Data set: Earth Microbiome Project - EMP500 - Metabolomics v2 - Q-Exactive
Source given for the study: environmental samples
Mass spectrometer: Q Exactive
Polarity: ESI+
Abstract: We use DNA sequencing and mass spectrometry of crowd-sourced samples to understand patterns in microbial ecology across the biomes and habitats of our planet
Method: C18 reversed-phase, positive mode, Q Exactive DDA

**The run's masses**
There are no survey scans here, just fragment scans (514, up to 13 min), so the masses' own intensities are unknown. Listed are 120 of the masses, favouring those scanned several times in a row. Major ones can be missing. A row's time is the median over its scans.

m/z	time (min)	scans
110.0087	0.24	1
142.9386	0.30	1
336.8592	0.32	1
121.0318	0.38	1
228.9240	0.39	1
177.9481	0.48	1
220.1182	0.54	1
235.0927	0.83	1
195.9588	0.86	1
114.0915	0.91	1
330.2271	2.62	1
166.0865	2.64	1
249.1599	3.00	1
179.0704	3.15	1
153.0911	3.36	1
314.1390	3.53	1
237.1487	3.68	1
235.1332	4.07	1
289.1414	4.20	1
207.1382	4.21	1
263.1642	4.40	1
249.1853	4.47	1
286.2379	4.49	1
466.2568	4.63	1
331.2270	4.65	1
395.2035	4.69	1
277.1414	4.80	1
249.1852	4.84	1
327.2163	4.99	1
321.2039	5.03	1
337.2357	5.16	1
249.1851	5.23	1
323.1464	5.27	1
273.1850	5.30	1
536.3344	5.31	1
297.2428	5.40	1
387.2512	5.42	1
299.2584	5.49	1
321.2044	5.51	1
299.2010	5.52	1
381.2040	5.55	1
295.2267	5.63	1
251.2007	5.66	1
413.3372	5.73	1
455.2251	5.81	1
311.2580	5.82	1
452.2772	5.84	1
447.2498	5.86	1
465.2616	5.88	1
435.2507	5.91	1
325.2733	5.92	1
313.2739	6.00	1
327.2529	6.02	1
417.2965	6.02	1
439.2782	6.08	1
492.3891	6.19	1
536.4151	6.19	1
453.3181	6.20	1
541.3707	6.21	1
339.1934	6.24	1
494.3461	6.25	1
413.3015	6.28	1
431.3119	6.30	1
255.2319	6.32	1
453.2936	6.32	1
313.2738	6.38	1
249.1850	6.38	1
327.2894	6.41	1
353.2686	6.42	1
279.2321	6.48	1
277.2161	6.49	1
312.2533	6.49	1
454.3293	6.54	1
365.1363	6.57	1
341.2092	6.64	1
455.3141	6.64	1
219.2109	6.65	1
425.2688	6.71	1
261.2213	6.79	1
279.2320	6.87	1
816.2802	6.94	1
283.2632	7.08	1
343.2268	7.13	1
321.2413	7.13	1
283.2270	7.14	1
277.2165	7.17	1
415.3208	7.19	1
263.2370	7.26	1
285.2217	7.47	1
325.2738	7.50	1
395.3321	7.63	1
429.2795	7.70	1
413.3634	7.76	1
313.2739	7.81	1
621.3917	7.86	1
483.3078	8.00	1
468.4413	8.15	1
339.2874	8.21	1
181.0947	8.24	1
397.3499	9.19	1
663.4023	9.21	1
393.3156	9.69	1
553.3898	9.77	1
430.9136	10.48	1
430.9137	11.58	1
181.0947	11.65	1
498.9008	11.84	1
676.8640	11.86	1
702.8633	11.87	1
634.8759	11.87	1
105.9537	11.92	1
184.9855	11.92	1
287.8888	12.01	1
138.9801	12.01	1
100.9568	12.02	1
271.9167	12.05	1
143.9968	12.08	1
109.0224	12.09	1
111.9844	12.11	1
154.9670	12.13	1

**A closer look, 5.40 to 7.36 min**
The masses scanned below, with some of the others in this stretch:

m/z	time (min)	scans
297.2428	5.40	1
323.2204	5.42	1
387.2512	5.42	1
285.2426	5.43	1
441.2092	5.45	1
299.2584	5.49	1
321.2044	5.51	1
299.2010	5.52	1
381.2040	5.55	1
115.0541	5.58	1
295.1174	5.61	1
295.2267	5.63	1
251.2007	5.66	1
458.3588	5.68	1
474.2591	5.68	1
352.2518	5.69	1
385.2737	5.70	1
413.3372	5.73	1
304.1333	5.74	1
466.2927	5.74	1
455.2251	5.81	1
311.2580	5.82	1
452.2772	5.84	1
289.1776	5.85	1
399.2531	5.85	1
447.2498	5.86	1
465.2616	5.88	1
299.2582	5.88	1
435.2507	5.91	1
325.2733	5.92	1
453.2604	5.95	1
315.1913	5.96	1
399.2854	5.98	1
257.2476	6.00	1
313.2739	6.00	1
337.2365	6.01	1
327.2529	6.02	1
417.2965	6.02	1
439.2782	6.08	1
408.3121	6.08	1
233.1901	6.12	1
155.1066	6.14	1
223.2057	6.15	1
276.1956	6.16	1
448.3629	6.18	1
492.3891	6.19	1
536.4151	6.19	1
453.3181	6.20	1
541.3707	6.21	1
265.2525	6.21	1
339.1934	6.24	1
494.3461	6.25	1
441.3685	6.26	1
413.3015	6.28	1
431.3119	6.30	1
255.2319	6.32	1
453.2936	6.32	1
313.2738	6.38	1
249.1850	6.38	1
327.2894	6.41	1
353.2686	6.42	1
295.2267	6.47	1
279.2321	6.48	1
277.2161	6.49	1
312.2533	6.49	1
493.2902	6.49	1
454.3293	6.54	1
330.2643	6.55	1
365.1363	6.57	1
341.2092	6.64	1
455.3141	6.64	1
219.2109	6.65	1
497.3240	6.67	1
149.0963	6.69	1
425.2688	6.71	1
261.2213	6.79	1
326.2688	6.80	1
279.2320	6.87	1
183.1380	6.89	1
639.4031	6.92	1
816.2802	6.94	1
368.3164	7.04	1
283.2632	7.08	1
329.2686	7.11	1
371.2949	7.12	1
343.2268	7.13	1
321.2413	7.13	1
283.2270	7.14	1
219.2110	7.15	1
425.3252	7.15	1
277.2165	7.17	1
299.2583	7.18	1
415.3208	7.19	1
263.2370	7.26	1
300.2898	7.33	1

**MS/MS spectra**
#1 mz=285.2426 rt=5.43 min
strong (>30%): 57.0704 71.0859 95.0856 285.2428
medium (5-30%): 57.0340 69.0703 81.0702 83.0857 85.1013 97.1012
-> The ion is C17H33O3+. (p = 1.00). Likely class: Glycerolipids.
Peak assignments:
- 285.2428 = C17H33O3+ (precursor)
- 97.1012 = C7H13+ loss of C10H20O3
- 95.0856 = C7H11+ loss of C10H22O3
- 85.1013 = C6H13+
- 83.0857 = C6H11+
- 81.0702 = C6H9+
- 71.0859 = C5H11+
- 69.0703 = C5H9+
- 57.0704 = C4H9+
- 57.0340 = C3H5O+

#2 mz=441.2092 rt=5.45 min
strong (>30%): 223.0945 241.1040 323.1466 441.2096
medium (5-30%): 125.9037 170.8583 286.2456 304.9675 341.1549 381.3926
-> C20H34NaO9+; most likely C20H34O9 as [M+Na]+. No structure assigned. (p = 0.94).
Peak assignments:
- 441.2096 = C20H34NaO9+ (precursor)
- 323.1466 = C15H24NaO6+ loss of C5H10O3
- 241.1040 = C10H18NaO5+
- 223.0945 = C10H16NaO4+

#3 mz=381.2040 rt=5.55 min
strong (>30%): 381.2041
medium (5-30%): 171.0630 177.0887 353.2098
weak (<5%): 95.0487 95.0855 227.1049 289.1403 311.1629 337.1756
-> C22H30NaO4+; most likely C22H30O4 as [M+Na]+. No structure assigned. (p = 0.92).
Peak assignments:
- 381.2041 = C22H30NaO4+ (precursor)
- 353.2098 = C21H30NaO3+ loss of CO
- 311.1629 = C18H24NaO3+ loss of C4H6O
- 289.1403 = C15H22NaO4+ loss of C7H8
- 227.1049 = C13H16NaO2+ loss of C9H14O2
- 177.0887 = C9H14NaO2+
- 171.0630 = C6H12NaO4+
- 95.0855 = C7H11+
- 95.0487 = C6H7O+
Candidates for C22H30O4 [M+Na]+, with the chance of each:
- CC(C=CC=C(C)C(=O)CC12OC1(C)CC(O)CC2(C)C)=CC=CC=O (in silico), p=19%
- not listed, p=81%

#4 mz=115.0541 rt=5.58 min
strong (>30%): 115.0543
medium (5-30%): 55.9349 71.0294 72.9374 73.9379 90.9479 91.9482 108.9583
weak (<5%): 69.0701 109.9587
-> Tentative composition C9H7+. This ion alone may not settle the call.

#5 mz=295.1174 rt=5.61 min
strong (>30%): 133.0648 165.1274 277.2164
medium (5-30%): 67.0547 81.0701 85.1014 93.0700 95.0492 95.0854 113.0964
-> The ion is C15H19O6+. (p = 0.95).
Peak assignments:
- 165.1274 = C11H17O+ loss of C4H2O5
- 133.0648 = C9H9O+ loss of C6H10O5
- 113.0964 = C7H13O+ loss of C8H6O5
- 95.0854 = C7H11+
- 95.0492 = C6H7O+
- 93.0700 = C7H9+
- 85.1014 = C6H13+
- 81.0701 = C6H9+
- 67.0547 = C5H7+

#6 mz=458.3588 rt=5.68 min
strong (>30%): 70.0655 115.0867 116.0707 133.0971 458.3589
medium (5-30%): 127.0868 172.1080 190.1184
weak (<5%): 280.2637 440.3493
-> C24H48N3O5+; most likely C24H47N3O5 as [M+H]+. No structure assigned. (p = 1.00). Likely class: Carboxylic acids and derivatives.
Peak assignments:
- 458.3589 = C24H48N3O5+ (precursor)
- 440.3493 = C24H46N3O4+ loss of H2O
- 190.1184 = C7H16N3O3+
- 172.1080 = C7H14N3O2+
- 133.0971 = C5H13N2O2+
- 127.0868 = C6H11N2O+
- 116.0707 = C5H10NO2+
- 115.0867 = C5H11N2O+
- 70.0655 = C4H8N+
Candidates for C24H47N3O5 [M+H]+, with the chance of each:
- CCCCCCCCCCCCCCC(O)CC(=O)NCC(=O)NC(CCCN)C(=O)O (in silico), p=22%
- not listed, p=78%

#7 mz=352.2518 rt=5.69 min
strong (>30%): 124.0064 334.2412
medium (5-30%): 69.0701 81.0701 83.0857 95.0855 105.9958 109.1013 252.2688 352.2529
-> C17H38NO4S+; most likely C17H37NO4S as [M+H]+. No structure assigned. (p = 0.98). Likely class: Organic sulfonic acids and derivatives.
Peak assignments:
- 352.2529 = C17H38NO4S+ (precursor)
- 334.2412 = C17H36NO3S+ loss of H2O
- 252.2688 = C17H34N+
- 124.0064 = C2H6NO3S+
- 109.1013 = C8H13+
- 105.9958 = C2H4NO2S+
- 95.0855 = C7H11+
- 83.0857 = C6H11+
- 81.0701 = C6H9+
- 69.0701 = C5H9+

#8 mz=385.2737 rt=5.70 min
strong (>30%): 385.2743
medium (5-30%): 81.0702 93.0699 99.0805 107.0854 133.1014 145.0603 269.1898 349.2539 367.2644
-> The ion is C25H37O3+. (p = 1.00).
Peak assignments:
- 385.2743 = C25H37O3+ (precursor)
- 367.2644 = C25H35O2+ loss of H2O
- 349.2539 = C25H33O+ loss of 2 H2O
- 269.1898 = C19H25O+ loss of C6H12O2
- 133.1014 = C10H13+
- 107.0854 = C8H11+
- 99.0805 = C6H11O+
- 93.0699 = C7H9+
- 81.0702 = C6H9+

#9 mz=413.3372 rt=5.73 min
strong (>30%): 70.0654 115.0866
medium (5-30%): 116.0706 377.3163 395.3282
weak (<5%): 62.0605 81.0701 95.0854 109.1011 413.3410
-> Level 3: related to FA 16:1 amide of ornithine, with +C2H4O (+44.0262 Da). 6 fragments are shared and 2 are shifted. So [M+H]+ of C23H44N2O4. The link is tentative.
Peak assignments:
- 413.3410 = C23H45N2O4+ (precursor)
- 395.3282 = C23H43N2O3+ loss of H2O
- 377.3163 = C23H41N2O2+ loss of 2 H2O
- 116.0706 = C5H10NO2+
- 115.0866 = C5H11N2O+
- 109.1011 = C8H13+
- 95.0854 = C7H11+
- 81.0701 = C6H9+
- 70.0654 = C4H8N+

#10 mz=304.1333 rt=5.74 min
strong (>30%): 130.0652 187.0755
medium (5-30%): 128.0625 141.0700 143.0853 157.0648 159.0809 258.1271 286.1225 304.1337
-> The ion is C20H18NO2+. (p = 0.99). Likely class: Indoles and derivatives.
Peak assignments:
- 304.1337 = C20H18NO2+ (precursor)
- 286.1225 = C20H16NO+ loss of H2O
- 258.1271 = C19H16N+ loss of CH2O2
- 187.0755 = C12H11O2+ loss of C8H7N
- 159.0809 = C11H11O+ loss of C9H7NO
- 157.0648 = C11H9O+ loss of C9H9NO
- 143.0853 = C11H11+ loss of C9H7NO2
- 141.0700 = C11H9+ loss of C9H9NO2
- 130.0652 = C9H8N+ loss of C11H10O2
- 128.0625 = C10H8+•

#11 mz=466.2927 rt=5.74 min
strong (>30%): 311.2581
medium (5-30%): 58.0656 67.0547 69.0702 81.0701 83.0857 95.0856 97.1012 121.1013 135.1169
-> [M+H]+ of LPE 17:1, C22H44NO7P. (p = 0.94).
Peak assignments:
- 311.2581 = C19H35O3+ loss of C3H10NO4P
- 135.1169 = C10H15+
- 121.1013 = C9H13+
- 97.1012 = C7H13+
- 95.0856 = C7H11+
- 83.0857 = C6H11+
- 81.0701 = C6H9+
- 69.0702 = C5H9+
- 67.0547 = C5H7+
- 58.0656 = C3H8N+

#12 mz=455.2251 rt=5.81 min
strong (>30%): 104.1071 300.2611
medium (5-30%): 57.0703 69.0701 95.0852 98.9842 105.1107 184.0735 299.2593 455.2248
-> The ion is C21H36NaO9+. This scan alone may not settle the call. Much of the strong signal is not assigned to this ion.

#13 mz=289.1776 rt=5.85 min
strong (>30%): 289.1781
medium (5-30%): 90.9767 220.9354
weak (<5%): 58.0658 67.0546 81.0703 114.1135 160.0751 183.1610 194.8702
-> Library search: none. Formula: undetermined. By mass alone: 81.0703 C6H9+, 67.0546 C5H7+.

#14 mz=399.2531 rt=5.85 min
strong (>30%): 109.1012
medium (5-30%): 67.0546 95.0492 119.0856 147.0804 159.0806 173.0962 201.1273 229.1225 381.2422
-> The ion is C25H35O4+. (p = 0.97).
Peak assignments:
- 381.2422 = C25H33O3+ loss of H2O
- 229.1225 = C15H17O2+ loss of C10H18O2
- 201.1273 = C14H17O+ loss of C11H18O3
- 173.0962 = C12H13O+
- 159.0806 = C11H11O+
- 147.0804 = C10H11O+
- 119.0856 = C9H11+
- 109.1012 = C8H13+
- 95.0492 = C6H7O+
- 67.0546 = C5H7+

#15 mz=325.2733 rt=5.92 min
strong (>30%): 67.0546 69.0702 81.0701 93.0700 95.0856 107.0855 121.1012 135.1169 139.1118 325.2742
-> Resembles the [M+H]+ spectrum of FA 16:1 (m/z 255.2319); the precursor differs by +C4H6O. (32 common, 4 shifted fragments) Ion C20H37O3+, neutral C20H36O3. The link is tentative.
Peak assignments:
- 325.2742 = C20H37O3+ (precursor)
- 139.1118 = C9H15O+ loss of C11H22O2
- 135.1169 = C10H15+ loss of C10H22O3
- 121.1012 = C9H13+
- 107.0855 = C8H11+
- 95.0856 = C7H11+
- 93.0700 = C7H9+
- 81.0701 = C6H9+
- 69.0702 = C5H9+
- 67.0546 = C5H7+

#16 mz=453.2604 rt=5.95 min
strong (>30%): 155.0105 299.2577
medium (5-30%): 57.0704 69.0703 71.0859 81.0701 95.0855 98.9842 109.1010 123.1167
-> Tentative composition C21H42O8P+. (p = 0.70).
Peak assignments:
- 299.2577 = C18H35O3+ loss of C3H7O5P
- 155.0105 = C3H8O5P+
- 123.1167 = C9H15+
- 109.1010 = C8H13+
- 98.9842 = H4O4P+
- 95.0855 = C7H11+
- 81.0701 = C6H9+
- 71.0859 = C5H11+
- 69.0703 = C5H9+
- 57.0704 = C4H9+

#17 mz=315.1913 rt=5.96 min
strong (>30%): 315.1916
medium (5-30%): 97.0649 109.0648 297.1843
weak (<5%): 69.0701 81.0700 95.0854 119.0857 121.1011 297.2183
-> Tentative composition C15H27N2O5+. The call may need more than this one scan. (p = 0.72).
Peak assignments:
- 315.1916 = C15H27N2O5+ (precursor)
- 121.1011 = C9H13+ loss of C6H14N2O5
- 119.0857 = C9H11+ loss of C6H16N2O5
- 109.0648 = C7H9O+
- 97.0649 = C6H9O+
- 95.0854 = C7H11+
- 81.0700 = C6H9+
- 69.0701 = C5H9+

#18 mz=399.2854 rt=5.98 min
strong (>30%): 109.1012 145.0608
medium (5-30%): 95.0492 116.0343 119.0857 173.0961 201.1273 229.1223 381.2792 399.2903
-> The ion is C21H39N2O5+. This ion alone may not settle the call. (p = 0.92).
Peak assignments:
- 399.2903 = C21H39N2O5+ (precursor)
- 201.1273 = C14H17O+
- 173.0961 = C12H13O+
- 145.0608 = C5H9N2O3+
- 119.0857 = C9H11+
- 116.0343 = C4H6NO3+
- 109.1012 = C8H13+
- 95.0492 = C6H7O+

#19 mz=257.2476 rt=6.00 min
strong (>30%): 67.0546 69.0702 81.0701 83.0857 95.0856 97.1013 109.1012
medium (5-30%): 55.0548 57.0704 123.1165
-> The ion is C16H33O2+. (p = 1.00).
Peak assignments:
- 123.1165 = C9H15+
- 109.1012 = C8H13+
- 97.1013 = C7H13+ loss of C9H20O2
- 95.0856 = C7H11+
- 83.0857 = C6H11+ loss of C10H22O2
- 81.0701 = C6H9+
- 69.0702 = C5H9+ loss of C11H24O2
- 67.0546 = C5H7+
- 57.0704 = C4H9+
- 55.0548 = C4H7+
Candidates for C16H32O2 [M+H]+, with the chance of each:
- 16-hydroxyhexadecan-2-one, CC(=O)CCCCCCCCCCCCCCO, p=9%
- OCCCCCCC=CCCCCCCCCO (in silico), p=8%
- not listed, p=83%

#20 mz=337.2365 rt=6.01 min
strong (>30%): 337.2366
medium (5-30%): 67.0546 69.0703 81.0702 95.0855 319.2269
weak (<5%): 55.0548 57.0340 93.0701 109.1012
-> Tentative composition C20H33O4+. (p = 0.90).
Peak assignments:
- 337.2366 = C20H33O4+ (precursor)
- 319.2269 = C20H31O3+ loss of H2O
- 109.1012 = C8H13+
- 95.0855 = C7H11+
- 93.0701 = C7H9+
- 81.0702 = C6H9+
- 69.0703 = C5H9+
- 67.0546 = C5H7+
- 57.0340 = C3H5O+
- 55.0548 = C4H7+

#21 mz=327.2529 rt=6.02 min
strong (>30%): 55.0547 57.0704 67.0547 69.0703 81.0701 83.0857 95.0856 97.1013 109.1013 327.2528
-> The ion is C19H35O4+. (p = 1.00).
Peak assignments:
- 327.2528 = C19H35O4+ (precursor)
- 109.1013 = C8H13+
- 97.1013 = C7H13+
- 95.0856 = C7H11+
- 83.0857 = C6H11+
- 81.0701 = C6H9+
- 69.0703 = C5H9+
- 67.0547 = C5H7+
- 57.0704 = C4H9+
- 55.0547 = C4H7+

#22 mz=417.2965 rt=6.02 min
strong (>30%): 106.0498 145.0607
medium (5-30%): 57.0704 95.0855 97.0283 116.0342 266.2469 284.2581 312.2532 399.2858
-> C21H41N2O6+; most likely C21H40N2O6 as [M+H]+. No structure assigned. (p = 0.96). Likely class: Carboxylic acids and derivatives.
Peak assignments:
- 399.2858 = C21H39N2O5+ loss of H2O
- 312.2532 = C18H34NO3+ loss of C3H7NO3
- 284.2581 = C17H34NO2+ loss of C4H7NO4
- 145.0607 = C5H9N2O3+
- 116.0342 = C4H6NO3+
- 106.0498 = C3H8NO3+
- 97.0283 = C5H5O2+
- 95.0855 = C7H11+
- 57.0704 = C4H9+
Candidates for C21H40N2O6 [M+H]+, with the chance of each:
- CCCCCCCCCCCCCC(O)CC(=O)NCC(=O)NC(CO)C(=O)O (in silico), p=15%
- CC(C)CCCCCCCCCCC(O)CC(=O)NCC(=O)NC(CO)C(=O)O (in silico), p=6%
- not listed, p=79%

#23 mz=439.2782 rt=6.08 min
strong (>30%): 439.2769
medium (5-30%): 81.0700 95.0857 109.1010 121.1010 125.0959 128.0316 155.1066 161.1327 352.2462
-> Appears at about the same time as scan 22, and together they fit one molecule, C21H40N2O6, as [M+H]+ there and [M+Na]+ here. That would make the ion C21H40N2NaO6+.
Peak assignments:
- 439.2769 = C21H40N2NaO6+ (precursor)
- 352.2462 = C18H35NNaO4+ loss of C3H5NO2
- 161.1327 = C12H17+
- 155.1066 = C9H15O2+
- 128.0316 = C3H7NNaO3+
- 125.0959 = C8H13O+
- 121.1010 = C9H13+
- 109.1010 = C8H13+
- 95.0857 = C7H11+
- 81.0700 = C6H9+

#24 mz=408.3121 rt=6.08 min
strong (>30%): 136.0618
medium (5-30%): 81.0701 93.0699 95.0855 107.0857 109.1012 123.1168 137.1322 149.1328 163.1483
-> C25H38N5+; most likely C25H37N5 as [M+H]+. No structure assigned. (p = 0.86).
Peak assignments:
- 163.1483 = C12H19+
- 149.1328 = C11H17+
- 137.1322 = C10H17+
- 136.0618 = C5H6N5+
- 123.1168 = C9H15+
- 109.1012 = C8H13+
- 107.0857 = C8H11+
- 95.0855 = C7H11+
- 93.0699 = C7H9+
- 81.0701 = C6H9+
Candidates for C25H37N5 [M+H]+, with the chance of each:
- C=C1CCC2C(C)(C)CCCC2(C)C1CCC(C)=CCn1cnc2ncnc(N)c21 (in silico), p=7%
- CC(C)=CCCC(C)=CCCC(C)=CCCC(C)=CCn1cnc2ncnc(N)c21, p=5%
- CC(=CCn1cnc2ncnc(N)c21)CCC1(C)C(C)CCC2(C)C(C)=CCCC21 (in silico), p=4%
- CC(=CCn1cnc2ncnc(N)c21)CCC1(C)C2=CCCC(C)(C)C2CCC1C (in silico), p=3%
- not listed, p=81%

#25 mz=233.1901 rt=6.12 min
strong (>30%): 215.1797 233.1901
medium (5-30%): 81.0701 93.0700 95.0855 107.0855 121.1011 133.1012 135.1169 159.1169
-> The ion is C16H25O+. (p = 1.00).
Peak assignments:
- 233.1901 = C16H25O+ (precursor)
- 215.1797 = C16H23+ loss of H2O
- 159.1169 = C12H15+ loss of C4H10O
- 135.1169 = C10H15+ loss of C6H10O
- 133.1012 = C10H13+ loss of C6H12O
- 121.1011 = C9H13+ loss of C7H12O
- 107.0855 = C8H11+ loss of C8H14O
- 95.0855 = C7H11+ loss of C9H14O
- 93.0700 = C7H9+ loss of C9H16O
- 81.0701 = C6H9+ loss of C10H16O

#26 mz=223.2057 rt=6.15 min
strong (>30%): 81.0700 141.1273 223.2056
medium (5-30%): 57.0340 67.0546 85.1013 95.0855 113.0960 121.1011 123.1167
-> The ion is C15H27O+. (p = 1.00).
Peak assignments:
- 223.2056 = C15H27O+ (precursor)
- 141.1273 = C9H17O+ loss of C6H10
- 123.1167 = C9H15+ loss of C6H12O
- 121.1011 = C9H13+ loss of C6H14O
- 113.0960 = C7H13O+ loss of C8H14
- 95.0855 = C7H11+ loss of C8H16O
- 85.1013 = C6H13+ loss of C9H14O
- 81.0700 = C6H9+ loss of C9H18O
- 67.0546 = C5H7+ loss of C10H20O
- 57.0340 = C3H5O+ loss of C12H22

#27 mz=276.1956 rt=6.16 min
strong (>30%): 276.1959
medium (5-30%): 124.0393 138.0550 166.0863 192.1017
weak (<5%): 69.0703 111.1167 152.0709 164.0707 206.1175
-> The ion is C17H26NO2+. (p = 1.00).
Peak assignments:
- 276.1959 = C17H26NO2+ (precursor)
- 206.1175 = C12H16NO2+ loss of C5H10
- 192.1017 = C11H14NO2+ loss of C6H12
- 166.0863 = C9H12NO2+ loss of C8H14
- 164.0707 = C9H10NO2+ loss of C8H16
- 152.0709 = C8H10NO2+ loss of C9H16
- 138.0550 = C7H8NO2+ loss of C10H18
- 124.0393 = C6H6NO2+ loss of C11H20
- 111.1167 = C8H15+ loss of C9H11NO2
- 69.0703 = C5H9+

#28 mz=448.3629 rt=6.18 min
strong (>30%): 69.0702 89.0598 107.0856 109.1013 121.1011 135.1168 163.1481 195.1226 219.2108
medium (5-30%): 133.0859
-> C24H50NO6+; most likely C24H46O6 as [M+NH4]+. No structure assigned. (p = 0.97).
Peak assignments:
- 219.2108 = C16H27+
- 195.1226 = C8H19O5+
- 163.1481 = C12H19+
- 135.1168 = C10H15+
- 121.1011 = C9H13+
- 109.1013 = C8H13+
- 107.0856 = C8H11+
- 69.0702 = C5H9+

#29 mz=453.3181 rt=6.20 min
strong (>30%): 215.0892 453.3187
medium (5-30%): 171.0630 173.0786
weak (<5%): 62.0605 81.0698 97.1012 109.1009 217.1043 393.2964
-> Comes out with scan 28, and together they fit one molecule, C24H46O6, as [M+NH4]+ there and [M+Na]+ here. So this ion is probably C24H46NaO6+.
Peak assignments:
- 453.3187 = C24H46NaO6+ (precursor)
- 217.1043 = C8H18NaO5+
- 215.0892 = C8H16NaO5+
- 173.0786 = C6H14NaO4+
- 171.0630 = C6H12NaO4+
- 97.1012 = C7H13+

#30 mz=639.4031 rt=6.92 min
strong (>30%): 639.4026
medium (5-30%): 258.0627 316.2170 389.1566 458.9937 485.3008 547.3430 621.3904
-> The ion is C40H56NaO5+. This ion alone may not settle the call.

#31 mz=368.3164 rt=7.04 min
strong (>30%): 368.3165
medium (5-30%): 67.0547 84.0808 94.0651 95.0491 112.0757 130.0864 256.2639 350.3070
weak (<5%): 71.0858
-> The ion is C22H42NO3+. (p = 1.00).
Peak assignments:
- 368.3165 = C22H42NO3+ (precursor)
- 256.2639 = C16H34NO+ loss of C6H8O2
- 130.0864 = C6H12NO2+
- 112.0757 = C6H10NO+
- 95.0491 = C6H7O+
- 94.0651 = C6H8N+
- 84.0808 = C5H10N+
- 71.0858 = C5H11+
- 67.0547 = C5H7+
Candidates for C22H41NO3 [M+H]+, with the chance of each:
- 1-hexadecanoylpiperidine-4-carboxylic acid, CCCCCCCCCCCCCCCC(=O)N1CCC(C(=O)O)CC1, p=19%
- CCCCCCCCCCCCCCCC(=O)NC1CCC(C(=O)O)C1 (in silico), p=11%
- not listed, p=70%

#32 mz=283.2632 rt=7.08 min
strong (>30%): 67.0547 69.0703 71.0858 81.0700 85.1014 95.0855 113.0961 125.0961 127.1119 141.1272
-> C18H35O2+; most likely C18H34O2 as [M+H]+. No structure assigned. (p = 0.78).
Peak assignments:
- 141.1272 = C9H17O+ loss of C9H18O
- 127.1119 = C8H15O+ loss of C10H20O
- 125.0961 = C8H13O+ loss of C10H22O
- 113.0961 = C7H13O+ loss of C11H22O
- 95.0855 = C7H11+ loss of C11H24O2
- 85.1014 = C6H13+ loss of C12H22O2
- 81.0700 = C6H9+
- 71.0858 = C5H11+
- 69.0703 = C5H9+
- 67.0547 = C5H7+

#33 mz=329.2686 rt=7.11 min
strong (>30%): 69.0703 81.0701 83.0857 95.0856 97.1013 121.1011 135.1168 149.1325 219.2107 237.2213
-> C19H37O4+; most likely C19H36O4 as [M+H]+. No structure assigned. (p = 0.97).
Peak assignments:
- 237.2213 = C16H29O+ loss of C3H8O3
- 219.2107 = C16H27+
- 149.1325 = C11H17+
- 135.1168 = C10H15+
- 121.1011 = C9H13+
- 97.1013 = C7H13+
- 95.0856 = C7H11+
- 83.0857 = C6H11+
- 81.0701 = C6H9+
- 69.0703 = C5H9+

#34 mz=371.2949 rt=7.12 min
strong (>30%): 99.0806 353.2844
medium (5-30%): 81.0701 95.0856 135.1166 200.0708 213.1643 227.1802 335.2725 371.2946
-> The ion is C25H39O2+. (p = 1.00). Likely class: Steroids and steroid derivatives.
Peak assignments:
- 371.2946 = C25H39O2+ (precursor)
- 353.2844 = C25H37O+ loss of H2O
- 335.2725 = C25H35+ loss of 2 H2O
- 227.1802 = C17H23+ loss of C8H16O2
- 213.1643 = C16H21+ loss of C9H18O2
- 135.1166 = C10H15+
- 99.0806 = C6H11O+
- 95.0856 = C7H11+
- 81.0701 = C6H9+

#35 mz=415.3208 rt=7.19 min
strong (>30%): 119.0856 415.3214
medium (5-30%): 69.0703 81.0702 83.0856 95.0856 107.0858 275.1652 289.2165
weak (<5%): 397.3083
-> The ion is C27H43O3+. (p = 1.00).
Peak assignments:
- 415.3214 = C27H43O3+ (precursor)
- 289.2165 = C19H29O2+ loss of C8H14O
- 275.1652 = C17H23O3+ loss of C10H20
- 119.0856 = C9H11+
- 107.0858 = C8H11+
- 95.0856 = C7H11+
- 83.0856 = C6H11+
- 81.0702 = C6H9+
- 69.0703 = C5H9+

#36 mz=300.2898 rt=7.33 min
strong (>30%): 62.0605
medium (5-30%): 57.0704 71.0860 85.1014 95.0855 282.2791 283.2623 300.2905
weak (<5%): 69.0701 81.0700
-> C18H37NO2, seen as [M+H]+. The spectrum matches Palmitoylethanolamide, CCCCCCCCCCCCCCCC(=O)NCCO (MSI level 2). Chain isomers are possible.
Peak assignments:
- 300.2905 = C18H38NO2+ (precursor)
- 282.2791 = C18H36NO+ loss of H2O
- 95.0855 = C7H11+
- 85.1014 = C6H13+
- 81.0700 = C6H9+
- 71.0860 = C5H11+
- 69.0701 = C5H9+
- 62.0605 = C2H8NO+
- 57.0704 = C4H9+

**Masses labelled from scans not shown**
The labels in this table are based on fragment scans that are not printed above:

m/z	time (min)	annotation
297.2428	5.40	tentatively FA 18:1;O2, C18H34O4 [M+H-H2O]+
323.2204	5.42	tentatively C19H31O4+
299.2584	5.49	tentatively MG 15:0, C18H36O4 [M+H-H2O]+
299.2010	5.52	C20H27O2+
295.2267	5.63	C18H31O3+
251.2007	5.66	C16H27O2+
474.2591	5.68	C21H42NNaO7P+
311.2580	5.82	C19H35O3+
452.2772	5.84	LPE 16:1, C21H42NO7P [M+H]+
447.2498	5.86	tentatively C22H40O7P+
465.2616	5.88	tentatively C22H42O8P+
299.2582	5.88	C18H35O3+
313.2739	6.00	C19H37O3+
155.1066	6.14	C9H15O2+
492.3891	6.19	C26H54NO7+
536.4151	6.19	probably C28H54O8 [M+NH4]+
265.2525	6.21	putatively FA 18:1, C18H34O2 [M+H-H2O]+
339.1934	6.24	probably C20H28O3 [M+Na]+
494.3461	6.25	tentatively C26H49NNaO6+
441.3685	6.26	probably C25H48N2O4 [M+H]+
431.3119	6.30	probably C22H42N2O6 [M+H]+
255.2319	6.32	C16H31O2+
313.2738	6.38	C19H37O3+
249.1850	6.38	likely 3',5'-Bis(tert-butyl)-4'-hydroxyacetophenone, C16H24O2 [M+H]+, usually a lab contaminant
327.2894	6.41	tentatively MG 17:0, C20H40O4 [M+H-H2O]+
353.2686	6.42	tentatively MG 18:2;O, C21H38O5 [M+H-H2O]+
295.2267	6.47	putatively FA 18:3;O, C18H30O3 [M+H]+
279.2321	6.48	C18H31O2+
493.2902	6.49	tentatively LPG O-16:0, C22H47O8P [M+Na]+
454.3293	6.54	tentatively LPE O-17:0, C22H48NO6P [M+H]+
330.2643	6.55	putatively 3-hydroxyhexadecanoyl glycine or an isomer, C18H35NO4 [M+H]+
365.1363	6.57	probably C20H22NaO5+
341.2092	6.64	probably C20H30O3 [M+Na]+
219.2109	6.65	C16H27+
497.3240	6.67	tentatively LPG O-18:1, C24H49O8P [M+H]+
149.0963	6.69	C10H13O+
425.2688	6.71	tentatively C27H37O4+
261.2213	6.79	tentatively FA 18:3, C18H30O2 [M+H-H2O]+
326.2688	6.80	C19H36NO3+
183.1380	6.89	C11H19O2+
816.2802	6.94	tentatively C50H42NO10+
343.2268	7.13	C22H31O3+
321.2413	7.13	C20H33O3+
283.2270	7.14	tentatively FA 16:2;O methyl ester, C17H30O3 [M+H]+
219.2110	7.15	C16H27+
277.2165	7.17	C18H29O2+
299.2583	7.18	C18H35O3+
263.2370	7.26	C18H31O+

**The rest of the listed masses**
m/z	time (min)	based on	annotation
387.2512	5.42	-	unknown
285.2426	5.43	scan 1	C17H33O3+
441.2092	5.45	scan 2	probably C20H34O9 [M+Na]+
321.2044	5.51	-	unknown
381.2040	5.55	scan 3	probably C22H30O4 [M+Na]+
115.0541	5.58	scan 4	tentatively C9H7+
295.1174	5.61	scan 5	C15H19O6+
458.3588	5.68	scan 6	probably C24H47N3O5 [M+H]+
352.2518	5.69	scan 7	probably C17H37NO4S [M+H]+
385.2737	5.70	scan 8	C25H37O3+
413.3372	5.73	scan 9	probably C23H44N2O4 [M+H]+
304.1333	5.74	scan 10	C20H18NO2+
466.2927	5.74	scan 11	LPE 17:1, C22H44NO7P [M+H]+, often an added standard
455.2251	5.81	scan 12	probably C21H36NaO9+ (the spectrum may be mixed)
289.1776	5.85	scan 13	unknown
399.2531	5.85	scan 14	C25H35O4+
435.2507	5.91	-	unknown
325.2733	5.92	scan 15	probably C20H36O3 [M+H]+
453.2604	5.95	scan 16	tentatively C21H42O8P+
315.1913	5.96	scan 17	tentatively C15H27N2O5+
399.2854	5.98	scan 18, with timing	probably [M+H-H2O]+ of the molecule that gives 417.2965 (C21H40N2O6)
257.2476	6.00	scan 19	C16H33O2+
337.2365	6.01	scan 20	tentatively C20H33O4+
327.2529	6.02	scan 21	C19H35O4+
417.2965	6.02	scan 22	probably C21H40N2O6 [M+H]+
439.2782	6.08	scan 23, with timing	probably [M+Na]+ of the molecule that gives 417.2965 (C21H40N2O6)
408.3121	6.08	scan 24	probably C25H37N5 [M+H]+
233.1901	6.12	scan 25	C16H25O+
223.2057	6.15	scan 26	C15H27O+
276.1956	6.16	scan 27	C17H26NO2+
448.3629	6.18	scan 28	probably C24H46O6 [M+NH4]+
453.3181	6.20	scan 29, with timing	probably [M+Na]+ of the molecule that gives 448.3629 (C24H46O6)
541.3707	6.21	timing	probably [M+Na]+ of the molecule that gives 536.4151 (C28H54O8)
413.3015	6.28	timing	probably [M+H-H2O]+ of the molecule that gives 431.3119 (C22H42N2O6)
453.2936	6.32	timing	probably [M+Na]+ of the molecule that gives 431.3119 (C22H42N2O6)
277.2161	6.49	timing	probably [M+H-H2O]+ of the molecule that gives 295.2267 (putatively FA 18:3;O)
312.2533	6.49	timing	probably [M+NH4]+ of the molecule that gives 295.2267 (putatively FA 18:3;O)
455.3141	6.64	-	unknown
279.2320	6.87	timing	probably [M+H]+ of the molecule that gives 261.2213 (tentatively FA 18:3)
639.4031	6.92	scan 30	probably C40H56NaO5+
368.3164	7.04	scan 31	C22H42NO3+
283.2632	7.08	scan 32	probably C18H34O2 [M+H]+
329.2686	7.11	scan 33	probably C19H36O4 [M+H]+
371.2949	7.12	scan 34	C25H39O2+
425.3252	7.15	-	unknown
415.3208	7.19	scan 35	C27H43O3+
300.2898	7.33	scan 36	putatively Palmitoylethanolamide or an isomer, C18H37NO2 [M+H]+

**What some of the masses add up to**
- At 6.02 min, 3 masses probably come from one molecule, C21H40N2O6: 417.2965 [M+H]+, 439.2782 [M+Na]+ and 399.2854 [M+H-H2O]+.
- At 6.18 min, 2 masses probably come from one molecule, C24H46O6: 448.3629 [M+NH4]+ and 453.3181 [M+Na]+.
- At 6.19 min, 2 masses probably come from one molecule, C28H54O8: 536.4151 [M+NH4]+ and 541.3707 [M+Na]+.
- At 6.30 min, 3 masses probably come from one molecule, C22H42N2O6: 431.3119 [M+H]+, 453.2936 [M+Na]+ and 413.3015 [M+H-H2O]+.
- At 6.47 min, 3 masses probably come from one molecule, putatively FA 18:3;O (C18H30O3): 295.2267 [M+H]+, 312.2533 [M+NH4]+ and 277.2161 [M+H-H2O]+.
- At 6.79 min, 2 masses probably come from one molecule, tentatively FA 18:3 (C18H30O2): 261.2213 [M+H-H2O]+ and 279.2320 [M+H]+.